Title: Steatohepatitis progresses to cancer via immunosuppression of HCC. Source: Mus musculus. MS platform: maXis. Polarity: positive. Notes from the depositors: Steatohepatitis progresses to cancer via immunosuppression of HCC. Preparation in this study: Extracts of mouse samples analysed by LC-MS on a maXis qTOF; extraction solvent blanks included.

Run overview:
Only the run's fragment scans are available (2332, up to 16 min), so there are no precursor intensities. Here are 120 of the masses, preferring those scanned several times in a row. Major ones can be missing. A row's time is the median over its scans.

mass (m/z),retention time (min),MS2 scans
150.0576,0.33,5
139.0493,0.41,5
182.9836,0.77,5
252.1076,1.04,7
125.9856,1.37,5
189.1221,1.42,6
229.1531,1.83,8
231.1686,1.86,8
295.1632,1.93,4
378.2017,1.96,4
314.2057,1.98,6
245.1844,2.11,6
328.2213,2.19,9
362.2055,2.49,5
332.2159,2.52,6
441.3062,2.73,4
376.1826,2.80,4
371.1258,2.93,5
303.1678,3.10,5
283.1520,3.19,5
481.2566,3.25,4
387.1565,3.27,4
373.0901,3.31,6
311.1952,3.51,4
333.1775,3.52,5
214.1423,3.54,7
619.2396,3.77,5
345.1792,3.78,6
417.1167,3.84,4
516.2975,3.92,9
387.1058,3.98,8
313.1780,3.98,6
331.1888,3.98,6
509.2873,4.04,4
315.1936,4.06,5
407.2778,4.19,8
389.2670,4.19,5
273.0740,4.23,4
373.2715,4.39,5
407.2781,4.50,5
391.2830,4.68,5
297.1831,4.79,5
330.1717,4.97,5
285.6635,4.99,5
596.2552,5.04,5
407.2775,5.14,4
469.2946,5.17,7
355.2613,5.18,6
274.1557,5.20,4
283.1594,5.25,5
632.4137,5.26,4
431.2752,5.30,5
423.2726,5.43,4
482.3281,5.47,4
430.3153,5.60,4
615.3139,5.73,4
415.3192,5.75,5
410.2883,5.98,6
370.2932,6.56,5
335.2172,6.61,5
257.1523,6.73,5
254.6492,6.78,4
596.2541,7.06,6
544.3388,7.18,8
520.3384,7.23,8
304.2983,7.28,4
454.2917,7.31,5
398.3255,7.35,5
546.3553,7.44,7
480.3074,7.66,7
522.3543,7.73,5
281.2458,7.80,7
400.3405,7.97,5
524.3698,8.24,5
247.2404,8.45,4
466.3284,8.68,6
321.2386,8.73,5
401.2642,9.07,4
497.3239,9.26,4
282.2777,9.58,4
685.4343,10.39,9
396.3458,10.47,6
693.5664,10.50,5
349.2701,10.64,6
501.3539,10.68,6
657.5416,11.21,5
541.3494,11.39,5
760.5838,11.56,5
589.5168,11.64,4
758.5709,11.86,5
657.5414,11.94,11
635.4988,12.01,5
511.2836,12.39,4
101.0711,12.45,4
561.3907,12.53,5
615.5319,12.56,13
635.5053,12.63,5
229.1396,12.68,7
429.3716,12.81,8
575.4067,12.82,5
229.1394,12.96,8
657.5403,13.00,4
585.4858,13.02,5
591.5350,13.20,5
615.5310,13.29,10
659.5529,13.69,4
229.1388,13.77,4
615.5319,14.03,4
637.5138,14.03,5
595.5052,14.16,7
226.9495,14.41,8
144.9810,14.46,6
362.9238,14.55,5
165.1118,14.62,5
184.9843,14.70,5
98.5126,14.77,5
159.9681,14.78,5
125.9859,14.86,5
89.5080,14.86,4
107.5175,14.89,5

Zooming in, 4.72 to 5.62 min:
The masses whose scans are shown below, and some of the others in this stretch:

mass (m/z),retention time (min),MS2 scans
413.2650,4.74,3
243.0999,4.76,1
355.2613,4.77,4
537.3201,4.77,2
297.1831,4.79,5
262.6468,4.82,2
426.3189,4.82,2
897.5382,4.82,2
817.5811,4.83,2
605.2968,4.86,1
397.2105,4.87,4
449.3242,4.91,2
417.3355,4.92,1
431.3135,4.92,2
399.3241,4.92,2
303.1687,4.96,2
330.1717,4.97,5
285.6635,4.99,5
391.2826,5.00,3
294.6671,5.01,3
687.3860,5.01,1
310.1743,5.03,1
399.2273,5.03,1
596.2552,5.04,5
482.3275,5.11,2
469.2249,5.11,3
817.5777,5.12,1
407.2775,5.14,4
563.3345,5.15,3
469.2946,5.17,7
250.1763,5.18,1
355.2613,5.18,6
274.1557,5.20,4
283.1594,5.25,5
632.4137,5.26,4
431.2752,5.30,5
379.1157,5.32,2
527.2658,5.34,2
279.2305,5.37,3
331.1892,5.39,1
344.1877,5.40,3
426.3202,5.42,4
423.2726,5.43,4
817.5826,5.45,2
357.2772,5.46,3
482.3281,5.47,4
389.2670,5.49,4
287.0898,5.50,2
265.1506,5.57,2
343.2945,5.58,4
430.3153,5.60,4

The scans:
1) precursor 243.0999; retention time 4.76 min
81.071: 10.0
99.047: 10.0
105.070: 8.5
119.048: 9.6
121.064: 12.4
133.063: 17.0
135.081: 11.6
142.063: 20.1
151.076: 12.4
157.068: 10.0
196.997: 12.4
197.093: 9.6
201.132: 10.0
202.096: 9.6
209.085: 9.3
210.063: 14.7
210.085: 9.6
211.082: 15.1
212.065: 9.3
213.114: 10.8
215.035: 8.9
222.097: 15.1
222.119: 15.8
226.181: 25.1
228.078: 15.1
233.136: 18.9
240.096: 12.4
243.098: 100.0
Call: Ion formula probably C15H15O3+.

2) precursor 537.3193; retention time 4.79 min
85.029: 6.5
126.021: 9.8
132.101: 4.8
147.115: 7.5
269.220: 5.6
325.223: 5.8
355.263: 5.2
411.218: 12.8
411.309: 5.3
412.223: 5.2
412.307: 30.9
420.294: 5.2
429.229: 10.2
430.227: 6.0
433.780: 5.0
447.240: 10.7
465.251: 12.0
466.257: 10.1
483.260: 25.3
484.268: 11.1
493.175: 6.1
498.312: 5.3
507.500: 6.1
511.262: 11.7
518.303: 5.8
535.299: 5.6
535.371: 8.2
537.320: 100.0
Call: Ion C25H49N2O8S+, likely [M+H]+ of C25H48N2O8S; structure open. A better scan would help confirm this.
Possible structures for C25H48N2O8S [M+H]+ (probability):
C[N+](C)(C)CC(CC(=O)[O-])OC(=O)CCCCCCCCCCCCCCC(=O)NCCS(=O)(=O)O (in silico), p=15%
something else, p=85%
Peak formulas, by exact mass:
537.320 C25H49N2O8S+ precursor
484.268 C25H42NO6S+ loss of 2 H2O + NH3
447.240 C22H39O7S+ loss of C3H10N2O
429.229 C22H37O6S+
420.294 C21H42NO7+
412.307 C23H42NO5+
411.309 C24H43O5+
411.218 C22H35O5S+
269.220 C15H29N2O2+
147.115 C11H15+
132.101 C6H14NO2+
126.021 C2H8NO3S+
85.029 C4H5O2+

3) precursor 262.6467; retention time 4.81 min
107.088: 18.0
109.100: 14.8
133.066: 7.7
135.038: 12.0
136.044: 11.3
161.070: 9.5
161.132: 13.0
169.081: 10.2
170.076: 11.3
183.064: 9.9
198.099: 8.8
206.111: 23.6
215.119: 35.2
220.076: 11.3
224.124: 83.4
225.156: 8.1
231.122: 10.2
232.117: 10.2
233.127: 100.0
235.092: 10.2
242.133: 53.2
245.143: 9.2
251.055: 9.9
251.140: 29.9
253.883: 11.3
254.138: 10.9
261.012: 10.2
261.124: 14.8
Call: No annotation.

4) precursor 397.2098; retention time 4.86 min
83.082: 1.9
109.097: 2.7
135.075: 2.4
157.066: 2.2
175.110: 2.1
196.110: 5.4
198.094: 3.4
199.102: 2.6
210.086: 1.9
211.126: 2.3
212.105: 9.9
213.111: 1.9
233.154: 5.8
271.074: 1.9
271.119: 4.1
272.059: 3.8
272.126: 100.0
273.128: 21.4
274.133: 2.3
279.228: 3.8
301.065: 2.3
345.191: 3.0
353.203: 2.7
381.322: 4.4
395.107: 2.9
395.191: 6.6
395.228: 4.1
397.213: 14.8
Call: The ion is C23H29N2O4+.
Peak formulas, by exact mass:
397.213 C23H29N2O4+ precursor
272.126 C16H18NO3+
233.154 C15H21O2+
212.105 C14H14NO+
196.110 C14H14N+

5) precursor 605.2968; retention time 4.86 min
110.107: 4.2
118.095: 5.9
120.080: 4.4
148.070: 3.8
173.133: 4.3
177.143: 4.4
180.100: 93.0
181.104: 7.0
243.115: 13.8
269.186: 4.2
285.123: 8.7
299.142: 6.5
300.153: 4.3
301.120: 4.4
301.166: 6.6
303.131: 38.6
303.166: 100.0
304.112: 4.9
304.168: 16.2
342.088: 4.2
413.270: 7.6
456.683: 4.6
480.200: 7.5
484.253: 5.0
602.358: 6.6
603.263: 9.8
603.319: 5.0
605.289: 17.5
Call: Ion C33H41N4O7+, likely [M+H]+ of C33H40N4O7; structure open.
Peak formulas, by exact mass:
605.289 C33H41N4O7+ precursor
480.200 C27H30NO7+
413.270 C27H33N4+
303.131 C16H19N2O4+
301.120 C21H17O2+
300.153 C13H22N3O5+
299.142 C22H19O+
285.123 C16H17N2O3+
269.186 C14H25N2O3+
243.115 C19H15+
180.100 C10H14NO2+
120.080 C8H10N+

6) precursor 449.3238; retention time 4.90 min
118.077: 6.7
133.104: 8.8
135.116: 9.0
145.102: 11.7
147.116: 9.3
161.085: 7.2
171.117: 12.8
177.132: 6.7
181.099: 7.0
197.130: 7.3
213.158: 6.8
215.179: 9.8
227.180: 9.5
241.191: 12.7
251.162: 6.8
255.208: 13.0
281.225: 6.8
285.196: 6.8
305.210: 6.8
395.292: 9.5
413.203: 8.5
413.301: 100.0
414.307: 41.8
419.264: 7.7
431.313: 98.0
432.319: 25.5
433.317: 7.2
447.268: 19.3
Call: Tentatively CC(CCCC(CO)C(=O)O)C1CCC2C3C(O)CC4CC(O)CCC4(C)C3CC(O)C12C or a related isomer (C27H46O6, [M+H-H2O]+).
Peak formulas, by exact mass:
431.313 C27H43O4+ loss of H2O
413.301 C27H41O3+ loss of 2 H2O
395.292 C27H39O2+ loss of 3 H2O
305.210 C19H29O3+
255.208 C19H27+
251.162 C15H23O3+
227.180 C17H23+
215.179 C16H23+
197.130 C15H17+
181.099 C14H13+
171.117 C13H15+
147.116 C11H15+
135.116 C10H15+

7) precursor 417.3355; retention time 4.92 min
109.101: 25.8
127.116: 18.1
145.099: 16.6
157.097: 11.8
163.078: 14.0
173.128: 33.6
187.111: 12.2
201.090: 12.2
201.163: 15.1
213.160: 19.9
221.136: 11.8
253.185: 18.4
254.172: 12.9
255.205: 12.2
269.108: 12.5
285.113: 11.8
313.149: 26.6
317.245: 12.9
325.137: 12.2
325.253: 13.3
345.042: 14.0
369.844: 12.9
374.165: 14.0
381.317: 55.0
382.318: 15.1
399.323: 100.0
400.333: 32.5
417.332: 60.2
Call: The ion is C27H45O3+.

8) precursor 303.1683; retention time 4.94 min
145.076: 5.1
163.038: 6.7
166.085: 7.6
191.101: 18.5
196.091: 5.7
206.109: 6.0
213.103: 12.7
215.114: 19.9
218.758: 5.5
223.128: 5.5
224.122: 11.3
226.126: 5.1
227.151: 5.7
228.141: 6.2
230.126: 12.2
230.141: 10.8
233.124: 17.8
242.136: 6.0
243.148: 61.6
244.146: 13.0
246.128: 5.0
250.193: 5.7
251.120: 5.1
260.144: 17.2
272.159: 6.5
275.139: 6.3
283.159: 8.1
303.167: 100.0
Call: The ion is C17H23N2O3+. A better scan would help confirm this.

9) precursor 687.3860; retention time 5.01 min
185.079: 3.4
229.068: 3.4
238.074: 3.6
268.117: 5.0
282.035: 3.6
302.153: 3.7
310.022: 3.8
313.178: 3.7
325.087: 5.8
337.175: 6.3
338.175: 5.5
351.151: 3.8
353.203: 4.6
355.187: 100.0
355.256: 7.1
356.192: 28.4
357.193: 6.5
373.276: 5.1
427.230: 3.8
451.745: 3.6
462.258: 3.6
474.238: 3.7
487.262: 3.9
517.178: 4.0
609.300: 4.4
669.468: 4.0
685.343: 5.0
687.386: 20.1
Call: The ion is C40H56NaO8+. A better scan would help confirm this.
Peak formulas, by exact mass:
687.386 C40H56NaO8+ precursor
517.178 C28H30NaO8+

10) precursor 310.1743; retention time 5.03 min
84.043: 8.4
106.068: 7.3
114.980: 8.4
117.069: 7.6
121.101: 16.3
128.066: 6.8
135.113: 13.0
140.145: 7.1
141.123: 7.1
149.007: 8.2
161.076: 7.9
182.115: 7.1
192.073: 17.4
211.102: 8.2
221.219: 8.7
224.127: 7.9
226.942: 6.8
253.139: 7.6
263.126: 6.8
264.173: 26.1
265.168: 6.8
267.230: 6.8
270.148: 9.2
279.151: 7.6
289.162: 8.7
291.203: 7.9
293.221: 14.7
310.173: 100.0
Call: Ion formula probably C15H24N3O4+. A better scan would help confirm this.

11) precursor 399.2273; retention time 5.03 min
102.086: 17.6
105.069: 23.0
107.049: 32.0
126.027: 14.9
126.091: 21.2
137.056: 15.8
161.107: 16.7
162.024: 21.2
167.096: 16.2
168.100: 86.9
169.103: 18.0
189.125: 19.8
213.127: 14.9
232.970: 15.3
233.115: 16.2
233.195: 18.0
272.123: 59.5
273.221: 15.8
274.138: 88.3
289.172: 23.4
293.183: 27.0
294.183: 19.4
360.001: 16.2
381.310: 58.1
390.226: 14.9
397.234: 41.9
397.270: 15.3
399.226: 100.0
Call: Ion formula probably C23H31N2O4+. A better scan would help confirm this.

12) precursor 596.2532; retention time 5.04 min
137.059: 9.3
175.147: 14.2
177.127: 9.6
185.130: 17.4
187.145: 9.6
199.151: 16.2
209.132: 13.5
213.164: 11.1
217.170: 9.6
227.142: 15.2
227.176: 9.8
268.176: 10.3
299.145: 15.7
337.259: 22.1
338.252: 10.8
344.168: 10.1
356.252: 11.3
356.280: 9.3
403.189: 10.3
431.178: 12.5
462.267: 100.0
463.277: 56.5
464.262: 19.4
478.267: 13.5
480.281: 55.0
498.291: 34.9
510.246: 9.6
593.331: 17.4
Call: Tentatively 3-Sulfocholyltaurine, CC(CCC(=O)NCCS(=O)(=O)O)C1CCC2C3C(O)CC4CC(OS(=O)(=O)O)CCC4(C)C3CC(O)C12C or a related isomer (C26H45NO10S2, [M+H]+).
Possible structures for C26H45NO10S2 [M+H]+ (probability):
3-Sulfocholyltaurine, CC(CCC(=O)NCCS(=O)(=O)O)C1CCC2C3C(O)CC4CC(OS(=O)(=O)O)CCC4(C)C3CC(O)C12C, p=24%
CC(CCC(=O)NCCS(=O)(=O)O)C1CCC2C3C(OS(=O)(=O)O)CC4CC(O)CCC4(C)C3CC(O)C12C, p=6%
something else, p=70%
Peak formulas, by exact mass:
403.189 C23H31O4S+
356.280 C20H38NO4+
338.252 C16H36NO6+
299.145 C19H23OS+
268.176 C11H26NO6+
227.142 C16H19O+
213.164 C13H25S+
209.132 C16H17+
199.151 C12H23S+
185.130 C14H17+
177.127 C12H17O+
175.147 C13H19+
137.059 C8H9O2+

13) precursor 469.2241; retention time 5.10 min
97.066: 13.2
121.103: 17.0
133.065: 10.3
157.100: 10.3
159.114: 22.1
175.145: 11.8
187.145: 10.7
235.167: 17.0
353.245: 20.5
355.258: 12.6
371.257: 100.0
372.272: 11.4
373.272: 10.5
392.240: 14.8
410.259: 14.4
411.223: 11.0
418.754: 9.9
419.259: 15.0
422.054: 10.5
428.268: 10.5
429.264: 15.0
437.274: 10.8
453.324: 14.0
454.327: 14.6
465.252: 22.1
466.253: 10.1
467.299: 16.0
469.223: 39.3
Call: Ion formula probably C24H37O7S+. A better scan would help confirm this. Some main peaks are unassigned, so the spectrum may be mixed.

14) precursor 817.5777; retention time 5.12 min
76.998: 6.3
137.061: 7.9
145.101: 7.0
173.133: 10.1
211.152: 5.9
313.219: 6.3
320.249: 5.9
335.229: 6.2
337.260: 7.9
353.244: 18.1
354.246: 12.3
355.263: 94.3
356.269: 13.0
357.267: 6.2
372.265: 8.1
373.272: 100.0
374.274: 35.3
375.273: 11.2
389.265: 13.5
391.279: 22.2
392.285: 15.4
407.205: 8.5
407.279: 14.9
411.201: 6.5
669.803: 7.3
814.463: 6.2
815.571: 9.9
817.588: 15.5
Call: The ion is C48H81O10+.
Peak formulas, by exact mass:
817.588 C48H81O10+ precursor
411.201 C21H31O8+
407.279 C24H39O5+
407.205 C22H31O7+
391.279 C24H39O4+
389.265 C24H37O4+
375.273 C20H39O6+
373.272 C24H37O3+
355.263 C24H35O2+
353.244 C24H33O2+
145.101 C11H13+

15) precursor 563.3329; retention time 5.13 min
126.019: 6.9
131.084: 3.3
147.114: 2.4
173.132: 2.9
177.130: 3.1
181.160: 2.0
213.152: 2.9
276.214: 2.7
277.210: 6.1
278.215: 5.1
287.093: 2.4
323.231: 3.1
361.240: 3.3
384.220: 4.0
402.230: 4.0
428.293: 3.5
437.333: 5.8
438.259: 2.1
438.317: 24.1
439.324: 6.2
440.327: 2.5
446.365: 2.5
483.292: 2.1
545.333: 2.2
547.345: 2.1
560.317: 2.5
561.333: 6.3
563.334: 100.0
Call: Ion formula probably C27H51N2O8S+. A better scan would help confirm this.
Possible structures for C27H50N2O8S [M+H]+ (probability):
C[N+](C)(C)CC(CC(=O)[O-])OC(=O)CCCCCCCC=CCCCCCCCC(=O)NCCS(=O)(=O)O (in silico), p=11%
something else, p=89%
Peak formulas, by exact mass:
563.334 C27H51N2O8S+ precursor
438.317 C25H44NO5+
437.333 C25H45N2O4+
402.230 C20H36NO5S+
384.220 C20H34NO4S+
361.240 C19H37O4S+
323.231 C18H31N2O3+
287.093 C13H19O5S+
278.215 C14H32NO2S+
277.210 C13H29N2O4+
276.214 C14H30NO4+
177.130 C9H21OS+
173.132 C13H17+
131.084 C10H11+

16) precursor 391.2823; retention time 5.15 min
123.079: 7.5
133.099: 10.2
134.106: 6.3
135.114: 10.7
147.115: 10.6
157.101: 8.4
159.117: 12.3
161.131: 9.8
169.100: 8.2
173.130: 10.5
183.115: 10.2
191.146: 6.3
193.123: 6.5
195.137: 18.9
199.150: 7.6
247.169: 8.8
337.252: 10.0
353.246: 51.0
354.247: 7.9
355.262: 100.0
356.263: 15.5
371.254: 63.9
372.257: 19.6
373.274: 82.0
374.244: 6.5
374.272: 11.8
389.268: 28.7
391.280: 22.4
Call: The ion is C24H39O4+. Class: Steroids and steroid derivatives.
Peak formulas, by exact mass:
391.280 C24H39O4+ precursor
373.274 C24H37O3+ loss of H2O
355.262 C24H35O2+ loss of 2 H2O
337.252 C24H33O+ loss of 3 H2O
247.169 C16H23O2+
195.137 C12H19O2+
193.123 C12H17O2+
183.115 C14H15+
169.100 C13H13+
161.131 C12H17+
159.117 C12H15+
157.101 C12H13+
147.115 C11H15+
123.079 C8H11O+

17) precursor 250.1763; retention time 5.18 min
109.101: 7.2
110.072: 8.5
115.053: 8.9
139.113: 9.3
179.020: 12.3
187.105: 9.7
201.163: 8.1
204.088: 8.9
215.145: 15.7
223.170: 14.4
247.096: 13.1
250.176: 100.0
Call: Ion formula probably C13H25NNaO2+. Another ion of the same compound would help confirm this.

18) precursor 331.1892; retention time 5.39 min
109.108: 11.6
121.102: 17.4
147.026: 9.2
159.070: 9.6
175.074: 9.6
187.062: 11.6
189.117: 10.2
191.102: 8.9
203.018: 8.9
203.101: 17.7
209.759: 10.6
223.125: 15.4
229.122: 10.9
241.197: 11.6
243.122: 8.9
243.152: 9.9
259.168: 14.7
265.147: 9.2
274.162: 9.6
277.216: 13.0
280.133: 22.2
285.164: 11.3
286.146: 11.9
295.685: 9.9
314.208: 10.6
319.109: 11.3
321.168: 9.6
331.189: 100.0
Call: Ion formula probably C20H27O4+.

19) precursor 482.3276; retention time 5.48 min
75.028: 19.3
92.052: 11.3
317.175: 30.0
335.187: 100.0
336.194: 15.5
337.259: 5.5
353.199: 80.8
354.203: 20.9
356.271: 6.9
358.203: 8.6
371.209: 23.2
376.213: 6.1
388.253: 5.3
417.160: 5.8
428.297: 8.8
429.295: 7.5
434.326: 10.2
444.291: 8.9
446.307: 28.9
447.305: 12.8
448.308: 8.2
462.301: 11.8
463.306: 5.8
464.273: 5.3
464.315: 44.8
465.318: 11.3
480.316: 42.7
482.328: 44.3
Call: Ion C27H48NO4S+, likely [M+H]+ of C27H47NO4S; structure open.
Possible structures for C27H47NO4S [M+H]+ (probability):
CSCCNC(=O)CCC(C)C1CCC2C3C(O)C(O)C4CC(O)CCC4(C)C3CCC12C, p=26%
CSCCNC(=O)CCC(C)C1CCC2C3C(O)CC4CC(O)CCC4(C)C3CC(O)C12C, p=11%
CSCCNC1CCC2(C)C(C1)CC(O)C1C2CC(O)C2(C)C(C(C)CCC(=O)O)CCC12, p=7%
something else, p=56%
Peak formulas, by exact mass:
482.328 C27H48NO4S+ precursor
464.315 C27H46NO3S+ loss of H2O
446.307 C27H44NO2S+ loss of 2 H2O
428.297 C27H42NOS+ loss of 3 H2O
358.203 C18H32NO4S+
317.175 C16H29O4S+
92.052 C3H10NS+

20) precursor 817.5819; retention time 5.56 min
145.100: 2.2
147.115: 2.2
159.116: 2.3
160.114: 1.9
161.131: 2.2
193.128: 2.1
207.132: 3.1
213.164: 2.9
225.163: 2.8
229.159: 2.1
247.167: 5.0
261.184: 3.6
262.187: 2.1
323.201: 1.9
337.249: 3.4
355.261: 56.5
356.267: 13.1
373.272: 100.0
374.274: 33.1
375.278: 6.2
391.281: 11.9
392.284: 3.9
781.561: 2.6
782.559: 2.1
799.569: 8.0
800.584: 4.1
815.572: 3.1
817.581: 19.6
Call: The ion is C48H81O10+.
Peak formulas, by exact mass:
817.581 C48H81O10+ precursor
799.569 C48H79O9+ loss of H2O
391.281 C24H39O4+
373.272 C24H37O3+
355.261 C24H35O2+
247.167 C16H23O2+

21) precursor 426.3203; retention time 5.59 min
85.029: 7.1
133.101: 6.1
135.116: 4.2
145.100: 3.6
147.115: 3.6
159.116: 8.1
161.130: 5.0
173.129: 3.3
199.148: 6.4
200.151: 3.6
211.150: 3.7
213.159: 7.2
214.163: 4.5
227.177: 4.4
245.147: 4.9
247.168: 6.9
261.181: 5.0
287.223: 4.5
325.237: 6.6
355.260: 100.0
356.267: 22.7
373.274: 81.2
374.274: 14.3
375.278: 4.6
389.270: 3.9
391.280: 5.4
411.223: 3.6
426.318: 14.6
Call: Formula C24H40O5, ion [M+NH4]+. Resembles cholic acid (CC(CCC(=O)O)C1CCC2C3C(O)CC4CC(O)CCC4(C)C3CC(O)C12C) but not peak for peak; possibly an isomer.
Peak formulas, by exact mass:
426.318 C24H44NO5+ precursor
373.274 C24H37O3+ loss of 2 H2O + NH3
355.260 C24H35O2+
227.177 C17H23+
199.148 C15H19+
159.116 C12H15+
147.115 C11H15+
145.100 C11H13+
135.116 C10H15+
133.101 C10H13+

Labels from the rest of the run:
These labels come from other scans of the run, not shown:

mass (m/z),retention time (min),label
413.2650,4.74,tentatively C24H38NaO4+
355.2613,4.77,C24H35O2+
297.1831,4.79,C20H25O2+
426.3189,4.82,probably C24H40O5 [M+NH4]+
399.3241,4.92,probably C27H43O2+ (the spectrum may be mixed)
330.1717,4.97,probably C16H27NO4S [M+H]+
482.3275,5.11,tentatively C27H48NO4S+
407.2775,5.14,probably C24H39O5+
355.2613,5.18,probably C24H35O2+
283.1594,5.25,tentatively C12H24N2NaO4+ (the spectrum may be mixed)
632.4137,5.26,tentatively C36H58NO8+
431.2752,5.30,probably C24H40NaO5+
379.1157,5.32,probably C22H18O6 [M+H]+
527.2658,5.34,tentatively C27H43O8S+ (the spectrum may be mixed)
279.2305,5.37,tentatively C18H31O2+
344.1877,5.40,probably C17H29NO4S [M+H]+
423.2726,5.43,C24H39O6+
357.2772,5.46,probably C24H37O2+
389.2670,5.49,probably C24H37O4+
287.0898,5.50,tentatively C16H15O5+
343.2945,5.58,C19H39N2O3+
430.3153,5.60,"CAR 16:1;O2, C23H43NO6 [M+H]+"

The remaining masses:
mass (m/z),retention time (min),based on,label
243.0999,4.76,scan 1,tentatively C15H15O3+
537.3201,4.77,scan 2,probably C25H48N2O8S [M+H]+
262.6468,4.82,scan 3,unlabelled
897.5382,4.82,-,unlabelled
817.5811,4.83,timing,probably [2M+H]+ of the molecule that gives 426.3189 (C24H40O5)
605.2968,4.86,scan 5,probably C33H40N4O7 [M+H]+
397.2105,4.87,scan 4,C23H29N2O4+
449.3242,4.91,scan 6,"tentatively CC(CCCC(CO)C(=O)O)C1CCC2C3C(O)CC4CC(O)CCC4(C)C3CC(O)C12C or an isomer, C27H46O6 [M+H-H2O]+"
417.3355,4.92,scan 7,probably C27H45O3+
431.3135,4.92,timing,probably [M+H-2H2O]+ of the molecule that gives 449.3242 (C27H46O6)
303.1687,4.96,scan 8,probably C17H23N2O3+
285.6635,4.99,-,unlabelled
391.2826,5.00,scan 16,C24H39O4+
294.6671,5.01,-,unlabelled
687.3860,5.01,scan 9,probably C40H56NaO8+
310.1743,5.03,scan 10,tentatively C15H24N3O4+
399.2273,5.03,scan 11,tentatively C23H31N2O4+
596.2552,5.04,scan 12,"tentatively 3-Sulfocholyltaurine or an isomer, C26H45NO10S2 [M+H]+"
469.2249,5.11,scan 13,tentatively C24H37O7S+ (the spectrum may be mixed)
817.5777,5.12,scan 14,C48H81O10+
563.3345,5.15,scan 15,tentatively C27H51N2O8S+
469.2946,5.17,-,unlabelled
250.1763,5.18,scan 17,tentatively C13H25NNaO2+
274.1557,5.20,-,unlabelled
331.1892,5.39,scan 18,tentatively C20H27O4+
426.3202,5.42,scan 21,"tentatively cholic acid or an isomer, C24H40O5 [M+NH4]+"
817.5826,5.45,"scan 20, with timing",probably [2M+H]+ of the molecule that gives 426.3202 (tentatively cholic acid or an isomer)
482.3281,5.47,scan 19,probably C27H47NO4S [M+H]+
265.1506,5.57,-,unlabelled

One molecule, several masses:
- At 4.82 min, 2 masses probably come from one molecule, C24H40O5: 426.3189 [M+NH4]+ and 817.5811 [2M+H]+.
- At 4.91 min, 2 masses probably come from one molecule, tentatively CC(CCCC(CO)C(=O)O)C1CCC2C3C(O)CC4CC(O)CCC4(C)C3CC(O)C12C or an isomer (C27H46O6): 449.3242 [M+H-H2O]+ and 431.3135 [M+H-2H2O]+.
- At 5.42 min, 2 masses probably come from one molecule, tentatively cholic acid or an isomer (C24H40O5): 426.3202 [M+NH4]+ and 817.5826 [2M+H]+.